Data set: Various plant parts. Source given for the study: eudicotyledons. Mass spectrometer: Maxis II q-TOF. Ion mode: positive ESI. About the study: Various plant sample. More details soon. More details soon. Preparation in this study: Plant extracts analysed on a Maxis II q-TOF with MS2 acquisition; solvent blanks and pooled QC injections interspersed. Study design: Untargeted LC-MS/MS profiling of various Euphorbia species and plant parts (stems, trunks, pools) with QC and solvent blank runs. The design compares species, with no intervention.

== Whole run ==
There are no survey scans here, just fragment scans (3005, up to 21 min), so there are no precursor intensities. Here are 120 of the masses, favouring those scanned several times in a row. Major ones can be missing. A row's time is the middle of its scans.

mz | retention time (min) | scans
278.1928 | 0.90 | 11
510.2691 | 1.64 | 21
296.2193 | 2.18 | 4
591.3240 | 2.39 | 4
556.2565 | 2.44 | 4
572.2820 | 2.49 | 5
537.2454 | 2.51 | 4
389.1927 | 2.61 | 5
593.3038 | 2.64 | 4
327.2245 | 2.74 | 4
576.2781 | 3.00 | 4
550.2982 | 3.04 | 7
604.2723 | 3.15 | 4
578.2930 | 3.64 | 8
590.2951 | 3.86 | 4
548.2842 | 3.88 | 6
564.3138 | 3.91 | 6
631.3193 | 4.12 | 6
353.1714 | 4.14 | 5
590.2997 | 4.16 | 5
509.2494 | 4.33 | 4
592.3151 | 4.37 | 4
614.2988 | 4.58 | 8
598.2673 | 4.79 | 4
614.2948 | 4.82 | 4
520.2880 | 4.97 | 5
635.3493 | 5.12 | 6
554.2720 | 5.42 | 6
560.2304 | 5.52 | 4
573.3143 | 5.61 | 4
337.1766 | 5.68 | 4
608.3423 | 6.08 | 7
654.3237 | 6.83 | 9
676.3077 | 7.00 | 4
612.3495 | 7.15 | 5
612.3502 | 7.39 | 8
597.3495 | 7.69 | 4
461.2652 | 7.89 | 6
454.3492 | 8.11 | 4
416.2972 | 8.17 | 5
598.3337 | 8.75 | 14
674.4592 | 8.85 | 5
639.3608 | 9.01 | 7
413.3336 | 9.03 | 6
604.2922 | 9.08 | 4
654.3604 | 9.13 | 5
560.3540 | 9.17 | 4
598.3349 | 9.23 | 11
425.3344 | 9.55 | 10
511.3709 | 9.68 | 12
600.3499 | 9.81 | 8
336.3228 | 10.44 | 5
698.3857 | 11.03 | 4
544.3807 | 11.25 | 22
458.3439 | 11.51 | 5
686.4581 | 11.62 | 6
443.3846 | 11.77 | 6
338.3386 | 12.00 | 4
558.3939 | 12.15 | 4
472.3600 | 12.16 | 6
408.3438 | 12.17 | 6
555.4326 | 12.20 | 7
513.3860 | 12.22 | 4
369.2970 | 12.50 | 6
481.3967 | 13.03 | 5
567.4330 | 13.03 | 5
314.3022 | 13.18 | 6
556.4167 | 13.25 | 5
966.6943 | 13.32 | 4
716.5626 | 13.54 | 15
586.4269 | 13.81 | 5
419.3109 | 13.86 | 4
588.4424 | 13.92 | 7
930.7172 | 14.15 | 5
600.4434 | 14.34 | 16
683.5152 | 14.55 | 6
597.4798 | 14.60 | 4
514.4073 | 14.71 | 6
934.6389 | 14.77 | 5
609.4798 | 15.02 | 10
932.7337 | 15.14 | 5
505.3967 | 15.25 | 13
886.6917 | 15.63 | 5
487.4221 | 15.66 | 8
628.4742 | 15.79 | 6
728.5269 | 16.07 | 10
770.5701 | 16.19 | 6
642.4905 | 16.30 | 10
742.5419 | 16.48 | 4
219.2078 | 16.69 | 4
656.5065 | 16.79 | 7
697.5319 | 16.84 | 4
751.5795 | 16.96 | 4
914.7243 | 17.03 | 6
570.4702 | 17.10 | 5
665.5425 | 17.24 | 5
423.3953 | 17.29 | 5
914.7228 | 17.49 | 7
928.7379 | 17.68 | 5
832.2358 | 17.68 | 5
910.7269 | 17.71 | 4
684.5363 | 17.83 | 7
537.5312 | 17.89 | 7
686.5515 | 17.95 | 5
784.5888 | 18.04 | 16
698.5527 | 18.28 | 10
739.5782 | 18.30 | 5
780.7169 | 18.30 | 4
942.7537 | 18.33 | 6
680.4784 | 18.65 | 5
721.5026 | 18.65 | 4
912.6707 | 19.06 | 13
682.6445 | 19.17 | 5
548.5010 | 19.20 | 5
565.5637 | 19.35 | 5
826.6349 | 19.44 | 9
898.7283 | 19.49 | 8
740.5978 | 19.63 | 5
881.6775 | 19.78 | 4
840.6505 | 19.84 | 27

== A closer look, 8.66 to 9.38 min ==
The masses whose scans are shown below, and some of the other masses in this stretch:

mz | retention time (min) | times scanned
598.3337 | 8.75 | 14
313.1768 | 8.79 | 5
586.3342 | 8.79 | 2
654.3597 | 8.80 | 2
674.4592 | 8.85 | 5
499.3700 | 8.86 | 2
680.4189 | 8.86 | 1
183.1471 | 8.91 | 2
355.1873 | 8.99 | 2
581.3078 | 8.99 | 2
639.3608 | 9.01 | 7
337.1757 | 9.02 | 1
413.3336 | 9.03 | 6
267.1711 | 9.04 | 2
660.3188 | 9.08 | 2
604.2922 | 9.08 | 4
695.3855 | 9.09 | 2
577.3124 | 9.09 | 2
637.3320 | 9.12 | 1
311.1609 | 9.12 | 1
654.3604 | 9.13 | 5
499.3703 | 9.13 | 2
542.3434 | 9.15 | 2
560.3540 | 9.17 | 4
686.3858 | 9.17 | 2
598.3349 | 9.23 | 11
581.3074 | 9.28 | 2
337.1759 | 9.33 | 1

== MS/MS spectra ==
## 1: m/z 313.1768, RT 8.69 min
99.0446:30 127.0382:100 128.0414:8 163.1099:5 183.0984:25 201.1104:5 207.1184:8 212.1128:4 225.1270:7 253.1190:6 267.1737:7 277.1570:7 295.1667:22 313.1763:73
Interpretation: Tentative composition C20H25O3+. A better scan would help confirm this. Estimated probability 0.79.
Assigned peaks: 99.0446: C5H7O2+; 127.0382: C6H7O3+; 163.1099: C11H15O+; 207.1184: C16H15+; 225.1270: C16H17O+ loss of C4H8O2; 253.1190: C17H17O2+ loss of C3H8O; 267.1737: C19H23O+ loss of CH2O2; 277.1570: C20H21O+ loss of 2 H2O; 295.1667: C20H23O2+ loss of H2O; 313.1763: precursor

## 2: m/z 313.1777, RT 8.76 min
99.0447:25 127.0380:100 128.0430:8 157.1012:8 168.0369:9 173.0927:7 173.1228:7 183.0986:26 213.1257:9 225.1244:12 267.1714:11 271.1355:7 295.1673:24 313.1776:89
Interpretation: Tentative composition C20H25O3+. A better scan would help confirm this. Estimated probability 0.87.
Assigned peaks: 99.0447: C5H7O2+; 127.0380: C6H7O3+; 157.1012: C12H13+; 213.1257: C15H17O+; 225.1244: C16H17O+ loss of C4H8O2; 267.1714: C19H23O+ loss of CH2O2; 271.1355: C17H19O3+ loss of C3H6; 295.1673: C20H23O2+ loss of H2O; 313.1776: precursor

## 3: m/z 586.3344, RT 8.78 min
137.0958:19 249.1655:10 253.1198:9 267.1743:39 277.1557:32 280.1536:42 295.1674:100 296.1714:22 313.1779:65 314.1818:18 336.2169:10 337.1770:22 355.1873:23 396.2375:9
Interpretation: Ranked ion formulas (unconfirmed): C26H53NO11P+ 0.09.

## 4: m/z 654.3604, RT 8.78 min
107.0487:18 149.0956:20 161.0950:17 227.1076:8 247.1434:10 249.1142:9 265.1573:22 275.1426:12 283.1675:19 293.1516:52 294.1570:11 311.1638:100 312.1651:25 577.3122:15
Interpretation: C37H52NO9+; most likely C37H48O9 as [M+NH4]+. No structure assigned. Estimated probability 0.99.
Assigned peaks: 107.0487: C7H7O+; 149.0956: C10H13O+; 161.0950: C11H13O+; 227.1076: C15H15O2+; 265.1573: C19H21O+; 275.1426: C20H19O+; 283.1675: C19H23O2+; 293.1516: C20H21O2+; 311.1638: C20H23O3+; 577.3122: C35H45O7+ loss of C2H7NO2

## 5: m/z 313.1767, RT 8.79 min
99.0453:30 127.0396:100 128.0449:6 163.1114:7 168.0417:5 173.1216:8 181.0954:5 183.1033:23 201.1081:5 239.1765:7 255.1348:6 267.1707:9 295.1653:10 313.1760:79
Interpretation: Tentative composition C20H25O3+. A better scan would help confirm this. Estimated probability 0.81.
Assigned peaks: 99.0453: C5H7O2+; 127.0396: C6H7O3+; 163.1114: C11H15O+; 183.1033: C10H15O3+; 239.1765: C18H23+ loss of C2H2O3; 255.1348: C17H19O2+ loss of C3H6O; 267.1707: C19H23O+ loss of CH2O2; 295.1653: C20H23O2+ loss of H2O; 313.1760: precursor

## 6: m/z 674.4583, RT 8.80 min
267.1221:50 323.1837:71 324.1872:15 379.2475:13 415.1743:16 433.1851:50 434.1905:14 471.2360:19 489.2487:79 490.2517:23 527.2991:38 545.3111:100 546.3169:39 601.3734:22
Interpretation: C39H64NO8+; most likely C39H60O8 as [M+NH4]+. No structure assigned. Estimated probability 0.92.
Structure candidates for C39H60O8 [M+NH4]+, most likely first: CC(C)(C)c1cc(CCC(=O)OCC(CO)(CO)COC(=O)CCc2cc(C(C)(C)C)c(O)c(C(C)(C)C)c2)cc(C(C)(C)C)c1O 54%; not listed 46%
Assigned peaks: 267.1221: C14H19O5+; 323.1837: C18H27O5+; 379.2475: C22H35O5+; 433.1851: C23H29O8+; 489.2487: C27H37O8+; 545.3111: C31H45O8+; 601.3734: C35H53O8+ loss of C4H11N

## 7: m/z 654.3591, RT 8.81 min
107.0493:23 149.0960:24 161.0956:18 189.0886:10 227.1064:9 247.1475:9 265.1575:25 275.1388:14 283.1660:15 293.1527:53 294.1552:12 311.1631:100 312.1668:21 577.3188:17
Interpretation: C37H52NO9+; most likely C37H48O9 as [M+NH4]+. No structure assigned. Estimated probability 0.99. Likely class: Prenol lipids.
Assigned peaks: 107.0493: C7H7O+; 149.0960: C10H13O+; 161.0956: C11H13O+; 189.0886: C12H13O2+; 227.1064: C15H15O2+; 247.1475: C19H19+; 265.1575: C19H21O+; 283.1660: C19H23O2+; 293.1527: C20H21O2+; 311.1631: C20H23O3+; 577.3188: C35H45O7+ loss of C2H7NO2

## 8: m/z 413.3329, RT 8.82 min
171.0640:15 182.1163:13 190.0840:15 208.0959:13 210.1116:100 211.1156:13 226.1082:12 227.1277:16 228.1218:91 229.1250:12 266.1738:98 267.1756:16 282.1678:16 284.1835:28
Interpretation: C23H45N2O4+; most likely C23H41NO4 as [M+NH4]+. No structure assigned. Estimated probability 0.79.
Assigned peaks: 171.0640: C8H11O4+; 182.1163: C10H16NO2+; 190.0840: C11H12NO2+; 208.0959: C11H14NO3+; 210.1116: C11H16NO3+; 226.1082: C11H16NO4+; 227.1277: C12H19O4+; 228.1218: C11H18NO4+; 284.1835: C15H26NO4+

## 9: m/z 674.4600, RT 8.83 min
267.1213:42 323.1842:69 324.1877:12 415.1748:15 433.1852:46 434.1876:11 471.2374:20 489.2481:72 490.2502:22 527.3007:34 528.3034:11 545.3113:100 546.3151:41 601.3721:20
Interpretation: C39H64NO8+; most likely C39H60O8 as [M+NH4]+. No structure assigned. Estimated probability 0.92.
Structure candidates for C39H60O8 [M+NH4]+, most likely first: CC(C)(C)c1cc(CCC(=O)OCC(CO)(CO)COC(=O)CCc2cc(C(C)(C)C)c(O)c(C(C)(C)C)c2)cc(C(C)(C)C)c1O 54%; not listed 46%
Assigned peaks: 267.1213: C14H19O5+; 323.1842: C18H27O5+; 433.1852: C23H29O8+; 489.2481: C27H37O8+; 545.3113: C31H45O8+; 601.3721: C35H53O8+ loss of C4H11N

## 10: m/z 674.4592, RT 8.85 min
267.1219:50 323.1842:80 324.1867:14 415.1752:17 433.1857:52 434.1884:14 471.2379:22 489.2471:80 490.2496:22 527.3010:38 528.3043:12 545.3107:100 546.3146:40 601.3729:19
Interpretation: C39H64NO8+; most likely C39H60O8 as [M+NH4]+. No structure assigned. Estimated probability 0.92. Likely class: Benzene and substituted derivatives.
Structure candidates for C39H60O8 [M+NH4]+, most likely first: CC(C)(C)c1cc(CCC(=O)OCC(CO)(CO)COC(=O)CCc2cc(C(C)(C)C)c(O)c(C(C)(C)C)c2)cc(C(C)(C)C)c1O 54%; not listed 46%
Assigned peaks: 267.1219: C14H19O5+; 323.1842: C18H27O5+; 433.1857: C23H29O8+; 489.2471: C27H37O8+; 545.3107: C31H45O8+; 601.3729: C35H53O8+ loss of C4H11N

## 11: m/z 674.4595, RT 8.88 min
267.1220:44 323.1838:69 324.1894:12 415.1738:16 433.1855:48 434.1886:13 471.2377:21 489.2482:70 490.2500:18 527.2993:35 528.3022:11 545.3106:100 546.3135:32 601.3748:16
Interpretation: C39H64NO8+; most likely C39H60O8 as [M+NH4]+. No structure assigned. Estimated probability 0.92.
Structure candidates for C39H60O8 [M+NH4]+, most likely first: CC(C)(C)c1cc(CCC(=O)OCC(CO)(CO)COC(=O)CCc2cc(C(C)(C)C)c(O)c(C(C)(C)C)c2)cc(C(C)(C)C)c1O 54%; not listed 46%
Assigned peaks: 267.1220: C14H19O5+; 323.1838: C18H27O5+; 433.1855: C23H29O8+; 489.2482: C27H37O8+; 545.3106: C31H45O8+; 601.3748: C35H53O8+ loss of C4H11N

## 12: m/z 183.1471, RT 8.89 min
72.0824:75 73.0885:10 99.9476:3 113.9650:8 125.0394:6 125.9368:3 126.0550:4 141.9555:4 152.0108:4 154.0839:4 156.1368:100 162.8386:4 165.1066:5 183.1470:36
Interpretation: C10H19N2O+; most likely C10H18N2O as [M+H]+. No structure assigned. Estimated probability 0.96.
Structure candidates, most likely first: N-(1-cyano-2-methylpropyl)-3-methylbutanamide, CC(C)CC(=O)NC(C#N)C(C)C as [M+H]+ 8%; Valrocemide, CCCC(CCC)C(=O)NCC(N)=O as [M+H-H2O]+ 4%; N-(1-cyano-2-methylpropyl)-2,2-dimethylpropanamide, CC(C)C(C#N)NC(=O)C(C)(C)C as [M+H]+ 4%; not listed 84%
Assigned peaks: 72.0824: C4H10N+; 156.1368: C9H18NO+ loss of HCN; 183.1470: precursor

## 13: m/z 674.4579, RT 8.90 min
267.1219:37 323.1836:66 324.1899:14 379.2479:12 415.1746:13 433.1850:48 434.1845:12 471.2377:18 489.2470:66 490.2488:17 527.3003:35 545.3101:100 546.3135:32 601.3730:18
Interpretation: C39H64NO8+; most likely C39H60O8 as [M+NH4]+. No structure assigned. Estimated probability 0.92. Likely class: Benzene and substituted derivatives.
Structure candidates for C39H60O8 [M+NH4]+, most likely first: CC(C)(C)c1cc(CCC(=O)OCC(CO)(CO)COC(=O)CCc2cc(C(C)(C)C)c(O)c(C(C)(C)C)c2)cc(C(C)(C)C)c1O 54%; not listed 46%
Assigned peaks: 267.1219: C14H19O5+; 323.1836: C18H27O5+; 379.2479: C22H35O5+; 433.1850: C23H29O8+; 434.1845: C22H28NO8+; 489.2470: C27H37O8+; 545.3101: C31H45O8+; 601.3730: C35H53O8+ loss of C4H11N

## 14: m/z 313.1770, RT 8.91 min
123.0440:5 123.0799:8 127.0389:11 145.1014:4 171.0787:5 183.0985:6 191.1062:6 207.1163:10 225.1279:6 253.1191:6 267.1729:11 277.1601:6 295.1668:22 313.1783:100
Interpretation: Tentative composition C20H25O3+. A better scan would help confirm this. Estimated probability 0.77.
Assigned peaks: 123.0440: C7H7O2+; 123.0799: C8H11O+; 127.0389: C6H7O3+; 145.1014: C11H13+; 171.0787: C12H11O+; 191.1062: C12H15O2+; 207.1163: C16H15+; 225.1279: C16H17O+ loss of C4H8O2; 253.1191: C17H17O2+ loss of C3H8O; 267.1729: C19H23O+ loss of CH2O2; 277.1601: C20H21O+ loss of 2 H2O; 295.1668: C20H23O2+ loss of H2O; 313.1783: precursor

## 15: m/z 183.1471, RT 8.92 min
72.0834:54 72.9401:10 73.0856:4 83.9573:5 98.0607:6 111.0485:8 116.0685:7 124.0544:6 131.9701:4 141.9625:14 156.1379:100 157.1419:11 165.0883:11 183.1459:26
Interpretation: C10H19N2O+; most likely C10H18N2O as [M+H]+. No structure assigned. A better scan would help confirm this. Estimated probability 0.84.
Assigned peaks: 98.0607: C5H8NO+ loss of C5H11N; 156.1379: C9H18NO+ loss of HCN

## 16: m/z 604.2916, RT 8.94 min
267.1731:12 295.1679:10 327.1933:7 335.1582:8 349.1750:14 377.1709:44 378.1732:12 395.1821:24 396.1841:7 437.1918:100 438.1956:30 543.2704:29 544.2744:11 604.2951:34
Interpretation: Ranked ion formulas (unconfirmed): C35H42NO8+ 0.11.

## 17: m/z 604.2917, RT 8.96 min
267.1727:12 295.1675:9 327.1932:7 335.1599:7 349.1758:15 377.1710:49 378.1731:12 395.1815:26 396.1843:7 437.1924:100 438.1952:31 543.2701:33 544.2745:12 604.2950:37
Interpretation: Ranked ion formulas (unconfirmed): C35H42NO8+ 0.13.

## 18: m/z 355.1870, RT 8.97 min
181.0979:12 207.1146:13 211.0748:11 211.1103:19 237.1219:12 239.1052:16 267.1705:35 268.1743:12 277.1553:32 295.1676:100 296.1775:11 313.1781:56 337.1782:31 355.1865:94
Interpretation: Tentative composition C22H27O4+. This ion alone may not settle the call. Estimated probability 0.58.
Assigned peaks: 207.1146: C16H15+; 211.0748: C14H11O2+; 211.1103: C15H15O+; 239.1052: C16H15O2+; 277.1553: C20H21O+ loss of C2H6O3; 295.1676: C20H23O2+ loss of C2H4O2; 313.1781: C20H25O3+ loss of C2H2O; 337.1782: C22H25O3+ loss of H2O; 355.1865: precursor

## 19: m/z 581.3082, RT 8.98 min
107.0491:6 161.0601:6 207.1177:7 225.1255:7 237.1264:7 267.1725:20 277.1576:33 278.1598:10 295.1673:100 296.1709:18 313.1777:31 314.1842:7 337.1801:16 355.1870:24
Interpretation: Tentative composition C34H45O8+. Estimated probability 0.65.
Assigned peaks: 107.0491: C7H7O+; 161.0601: C10H9O2+; 207.1177: C16H15+; 225.1255: C16H17O+; 237.1264: C17H17O+; 267.1725: C19H23O+; 277.1576: C20H21O+; 295.1673: C20H23O2+; 313.1777: C20H25O3+; 337.1801: C22H25O3+; 355.1870: C22H27O4+

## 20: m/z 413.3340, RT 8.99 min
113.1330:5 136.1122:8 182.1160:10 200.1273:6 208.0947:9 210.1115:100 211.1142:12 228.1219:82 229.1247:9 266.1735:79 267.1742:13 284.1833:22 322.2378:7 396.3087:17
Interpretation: C23H45N2O4+; most likely C23H41NO4 as [M+NH4]+. No structure assigned. Estimated probability 0.81.
Assigned peaks: 113.1330: C8H17+; 136.1122: C9H14N+; 182.1160: C10H16NO2+; 200.1273: C10H18NO3+; 208.0947: C11H14NO3+; 210.1115: C11H16NO3+; 228.1219: C11H18NO4+; 284.1833: C15H26NO4+; 396.3087: C23H42NO4+ loss of NH3

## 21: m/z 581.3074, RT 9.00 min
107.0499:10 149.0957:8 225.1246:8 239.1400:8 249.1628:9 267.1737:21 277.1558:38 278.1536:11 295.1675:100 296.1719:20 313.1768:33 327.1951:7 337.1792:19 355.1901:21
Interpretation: Tentative composition C34H45O8+. Estimated probability 0.65.
Assigned peaks: 107.0499: C7H7O+; 149.0957: C10H13O+; 225.1246: C16H17O+; 239.1400: C17H19O+; 249.1628: C19H21+; 267.1737: C19H23O+; 277.1558: C20H21O+; 295.1675: C20H23O2+; 313.1768: C20H25O3+; 327.1951: C21H27O3+; 337.1792: C22H25O3+; 355.1901: C22H27O4+

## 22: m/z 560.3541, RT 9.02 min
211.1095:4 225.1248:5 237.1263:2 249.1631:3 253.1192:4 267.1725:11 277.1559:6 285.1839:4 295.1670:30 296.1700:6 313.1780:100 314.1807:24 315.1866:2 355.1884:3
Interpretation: Tentative composition C32H50NO7+. Estimated probability 0.65.
Assigned peaks: 211.1095: C15H15O+; 225.1248: C16H17O+; 267.1725: C19H23O+; 277.1559: C20H21O+; 295.1670: C20H23O2+; 313.1780: C20H25O3+

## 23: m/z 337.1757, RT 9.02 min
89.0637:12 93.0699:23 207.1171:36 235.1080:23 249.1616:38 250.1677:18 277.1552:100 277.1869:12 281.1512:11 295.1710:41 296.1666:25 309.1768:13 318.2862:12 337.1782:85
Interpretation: Tentative composition C20H26NaO3+. This ion alone may not settle the call. Estimated probability 0.81.
Assigned peaks: 93.0699: C7H9+; 207.1171: C16H15+; 235.1080: C15H16NaO+; 277.1552: C18H22NaO+ loss of C2H4O2; 295.1710: C20H23O2+; 337.1782: precursor

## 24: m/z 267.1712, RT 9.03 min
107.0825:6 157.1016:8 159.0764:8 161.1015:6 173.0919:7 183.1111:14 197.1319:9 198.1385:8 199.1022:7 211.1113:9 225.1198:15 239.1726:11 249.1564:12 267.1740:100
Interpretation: Tentative composition C19H23O+. A better scan would help confirm this.

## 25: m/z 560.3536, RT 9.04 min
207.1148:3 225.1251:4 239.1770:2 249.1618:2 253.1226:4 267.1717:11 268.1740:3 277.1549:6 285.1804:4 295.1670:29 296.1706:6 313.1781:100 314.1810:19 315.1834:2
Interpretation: Tentative composition C32H50NO7+. Estimated probability 0.65.
Assigned peaks: 225.1251: C16H17O+; 253.1226: C17H17O2+; 267.1717: C19H23O+; 277.1549: C20H21O+; 295.1670: C20H23O2+; 313.1781: C20H25O3+

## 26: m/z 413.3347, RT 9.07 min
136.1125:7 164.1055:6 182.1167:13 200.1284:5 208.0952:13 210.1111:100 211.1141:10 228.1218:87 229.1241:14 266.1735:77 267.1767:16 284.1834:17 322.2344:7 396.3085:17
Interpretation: C23H45N2O4+; most likely C23H41NO4 as [M+NH4]+. No structure assigned. Estimated probability 0.81.
Assigned peaks: 136.1125: C9H14N+; 164.1055: C10H14NO+; 182.1167: C10H16NO2+; 200.1284: C10H18NO3+; 208.0952: C11H14NO3+; 210.1111: C11H16NO3+; 228.1218: C11H18NO4+; 284.1834: C15H26NO4+; 396.3085: C23H42NO4+ loss of NH3

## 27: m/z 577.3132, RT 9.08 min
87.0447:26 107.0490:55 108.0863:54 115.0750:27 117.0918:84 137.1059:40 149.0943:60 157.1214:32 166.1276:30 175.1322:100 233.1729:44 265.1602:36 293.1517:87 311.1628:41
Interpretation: Fragments with one fitting formula: 87.0447 C4H7O2+.

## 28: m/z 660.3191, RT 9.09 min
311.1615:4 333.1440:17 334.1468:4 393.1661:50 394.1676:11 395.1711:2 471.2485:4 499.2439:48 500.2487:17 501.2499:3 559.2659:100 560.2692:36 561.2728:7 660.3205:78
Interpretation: Ranked ion formulas (unconfirmed): C31H50NO14+ 0.17.

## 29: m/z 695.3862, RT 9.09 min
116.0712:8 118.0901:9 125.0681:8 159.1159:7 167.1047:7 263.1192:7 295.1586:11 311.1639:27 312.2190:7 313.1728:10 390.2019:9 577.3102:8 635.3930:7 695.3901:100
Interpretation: Tentative composition C39H55N2O9+. This ion alone may not settle the call. Estimated probability 0.78.
Assigned peaks: 116.0712: C5H10NO2+; 159.1159: C12H15+; 167.1047: C10H15O2+; 263.1192: C17H15N2O+; 311.1639: C20H23O3+; 695.3901: precursor

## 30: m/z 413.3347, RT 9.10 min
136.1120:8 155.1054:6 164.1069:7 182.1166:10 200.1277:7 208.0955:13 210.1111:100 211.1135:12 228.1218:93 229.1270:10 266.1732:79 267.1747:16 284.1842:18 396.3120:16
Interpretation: C23H45N2O4+; most likely C23H41NO4 as [M+NH4]+. No structure assigned. Estimated probability 0.81.
Assigned peaks: 136.1120: C9H14N+; 155.1054: C9H15O2+; 164.1069: C10H14NO+; 182.1166: C10H16NO2+; 200.1277: C10H18NO3+; 208.0955: C11H14NO3+; 210.1111: C11H16NO3+; 228.1218: C11H18NO4+; 284.1842: C15H26NO4+; 396.3120: C23H42NO4+ loss of NH3

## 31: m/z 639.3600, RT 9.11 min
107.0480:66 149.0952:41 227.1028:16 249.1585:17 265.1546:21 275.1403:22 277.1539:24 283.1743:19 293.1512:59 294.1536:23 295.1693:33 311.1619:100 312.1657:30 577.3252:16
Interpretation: Tentative composition C36H51N2O8+. This ion alone may not settle the call. Estimated probability 0.73.
Assigned peaks: 107.0480: C7H7O+; 149.0952: C10H13O+; 227.1028: C10H15N2O4+; 249.1585: C14H21N2O2+; 265.1546: C14H21N2O3+; 277.1539: C15H21N2O3+; 283.1743: C12H27O7+; 295.1693: C20H23O2+; 577.3252: C34H45N2O6+ loss of C2H6O2

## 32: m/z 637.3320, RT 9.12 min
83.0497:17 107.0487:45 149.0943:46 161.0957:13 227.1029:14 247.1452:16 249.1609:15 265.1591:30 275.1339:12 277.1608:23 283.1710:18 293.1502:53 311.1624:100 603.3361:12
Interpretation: Tentative composition C37H49O9+. This ion alone may not settle the call. Estimated probability 0.71.
Assigned peaks: 83.0497: C5H7O+; 107.0487: C7H7O+; 149.0943: C10H13O+; 161.0957: C11H13O+; 247.1452: C19H19+; 249.1609: C19H21+; 265.1591: C19H21O+; 283.1710: C19H23O2+; 293.1502: C20H21O2+; 311.1624: C20H23O3+

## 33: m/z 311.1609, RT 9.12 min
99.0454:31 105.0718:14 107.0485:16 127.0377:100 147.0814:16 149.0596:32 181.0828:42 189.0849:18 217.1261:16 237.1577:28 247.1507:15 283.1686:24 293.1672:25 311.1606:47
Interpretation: Composition C20H23O3+; not identified further. Possibly formed in the source. Estimated probability 0.92.
Assigned peaks: 99.0454: C5H7O2+; 107.0485: C7H7O+; 127.0377: C6H7O3+; 147.0814: C10H11O+; 149.0596: C9H9O2+; 283.1686: C19H23O2+ loss of CO; 311.1606: precursor

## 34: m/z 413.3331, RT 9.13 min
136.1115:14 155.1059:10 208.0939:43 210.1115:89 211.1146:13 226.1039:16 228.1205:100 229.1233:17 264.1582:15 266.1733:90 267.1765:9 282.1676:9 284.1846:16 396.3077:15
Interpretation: Tentative composition C23H45N2O4+. A better scan would help confirm this. Estimated probability 0.71.
Assigned peaks: 136.1115: C9H14N+; 155.1059: C9H15O2+; 208.0939: C11H14NO3+; 210.1115: C11H16NO3+; 228.1205: C11H18NO4+; 284.1846: C15H26NO4+; 396.3077: C23H42NO4+ loss of NH3

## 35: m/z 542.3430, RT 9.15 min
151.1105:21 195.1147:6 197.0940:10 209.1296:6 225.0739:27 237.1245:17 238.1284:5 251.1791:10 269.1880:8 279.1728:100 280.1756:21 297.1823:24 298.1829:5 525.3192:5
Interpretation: C32H48NO6+; most likely C32H44O6 as [M+NH4]+. No structure assigned. A better scan would help confirm this. Estimated probability 0.72.
Assigned peaks: 151.1105: C10H15O+; 195.1147: C15H15+; 197.0940: C14H13O+; 209.1296: C16H17+; 225.0739: C11H13O5+; 237.1245: C17H17O+; 251.1791: C19H23+; 269.1880: C19H25O+; 279.1728: C20H23O+; 297.1823: C20H25O2+; 525.3192: C32H45O6+ loss of NH3

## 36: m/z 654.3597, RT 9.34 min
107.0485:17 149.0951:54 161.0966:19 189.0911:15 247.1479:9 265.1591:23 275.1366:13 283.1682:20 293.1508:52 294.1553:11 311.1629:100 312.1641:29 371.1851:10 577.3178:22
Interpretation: C37H52NO9+; most likely C37H48O9 as [M+NH4]+. No structure assigned. Estimated probability 0.98.
Assigned peaks: 107.0485: C7H7O+; 149.0951: C10H13O+; 161.0966: C11H13O+; 189.0911: C12H13O2+; 247.1479: C19H19+; 265.1591: C19H21O+; 283.1682: C19H23O2+; 293.1508: C20H21O2+; 311.1629: C20H23O3+; 371.1851: C22H27O5+; 577.3178: C35H45O7+ loss of C2H7NO2

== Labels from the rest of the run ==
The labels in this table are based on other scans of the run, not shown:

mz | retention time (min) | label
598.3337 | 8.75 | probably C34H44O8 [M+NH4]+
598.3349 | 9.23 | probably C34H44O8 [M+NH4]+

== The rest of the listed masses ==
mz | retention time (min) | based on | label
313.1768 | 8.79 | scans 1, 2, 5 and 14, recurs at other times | tentatively C20H25O3+ (perhaps background, or a peak's tail)
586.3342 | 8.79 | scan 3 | no label
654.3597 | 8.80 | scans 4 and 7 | probably C37H48O9 [M+NH4]+
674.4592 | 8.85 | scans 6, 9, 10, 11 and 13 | probably C39H60O8 [M+NH4]+
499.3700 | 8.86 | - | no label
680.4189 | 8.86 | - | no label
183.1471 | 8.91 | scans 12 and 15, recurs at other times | probably C10H18N2O [M+H]+ (perhaps background, or a peak's tail)
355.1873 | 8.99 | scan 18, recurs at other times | tentatively C22H27O4+ (perhaps background, or a peak's tail)
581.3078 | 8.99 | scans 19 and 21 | tentatively C34H45O8+
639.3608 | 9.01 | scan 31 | tentatively C36H51N2O8+
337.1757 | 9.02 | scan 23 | tentatively C20H26NaO3+
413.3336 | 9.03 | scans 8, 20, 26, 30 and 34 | probably C23H41NO4 [M+NH4]+
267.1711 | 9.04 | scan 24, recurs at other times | tentatively C19H23O+ (perhaps background, or a peak's tail)
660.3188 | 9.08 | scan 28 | no label
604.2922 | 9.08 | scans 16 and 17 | no label
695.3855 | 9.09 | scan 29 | tentatively C39H55N2O9+
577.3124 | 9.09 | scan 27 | no label
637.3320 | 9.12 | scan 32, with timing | probably [M+H]+ of the molecule that gives 654.3604 (C37H48O9)
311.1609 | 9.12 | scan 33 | probably C20H23O3+
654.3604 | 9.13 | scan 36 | probably C37H48O9 [M+NH4]+
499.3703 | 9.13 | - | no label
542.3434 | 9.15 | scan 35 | probably C32H44O6 [M+NH4]+
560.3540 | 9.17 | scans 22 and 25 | tentatively C32H50NO7+
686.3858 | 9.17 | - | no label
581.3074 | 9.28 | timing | probably [M+H]+ of the molecule that gives 598.3349 (C34H44O8)
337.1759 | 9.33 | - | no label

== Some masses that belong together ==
- At 9.13 min, 2 masses probably come from one molecule, C37H48O9: 654.3604 [M+NH4]+ and 637.3320 [M+H]+.
- At 9.23 min, 2 masses probably come from one molecule, C34H44O8: 598.3349 [M+NH4]+ and 581.3074 [M+H]+.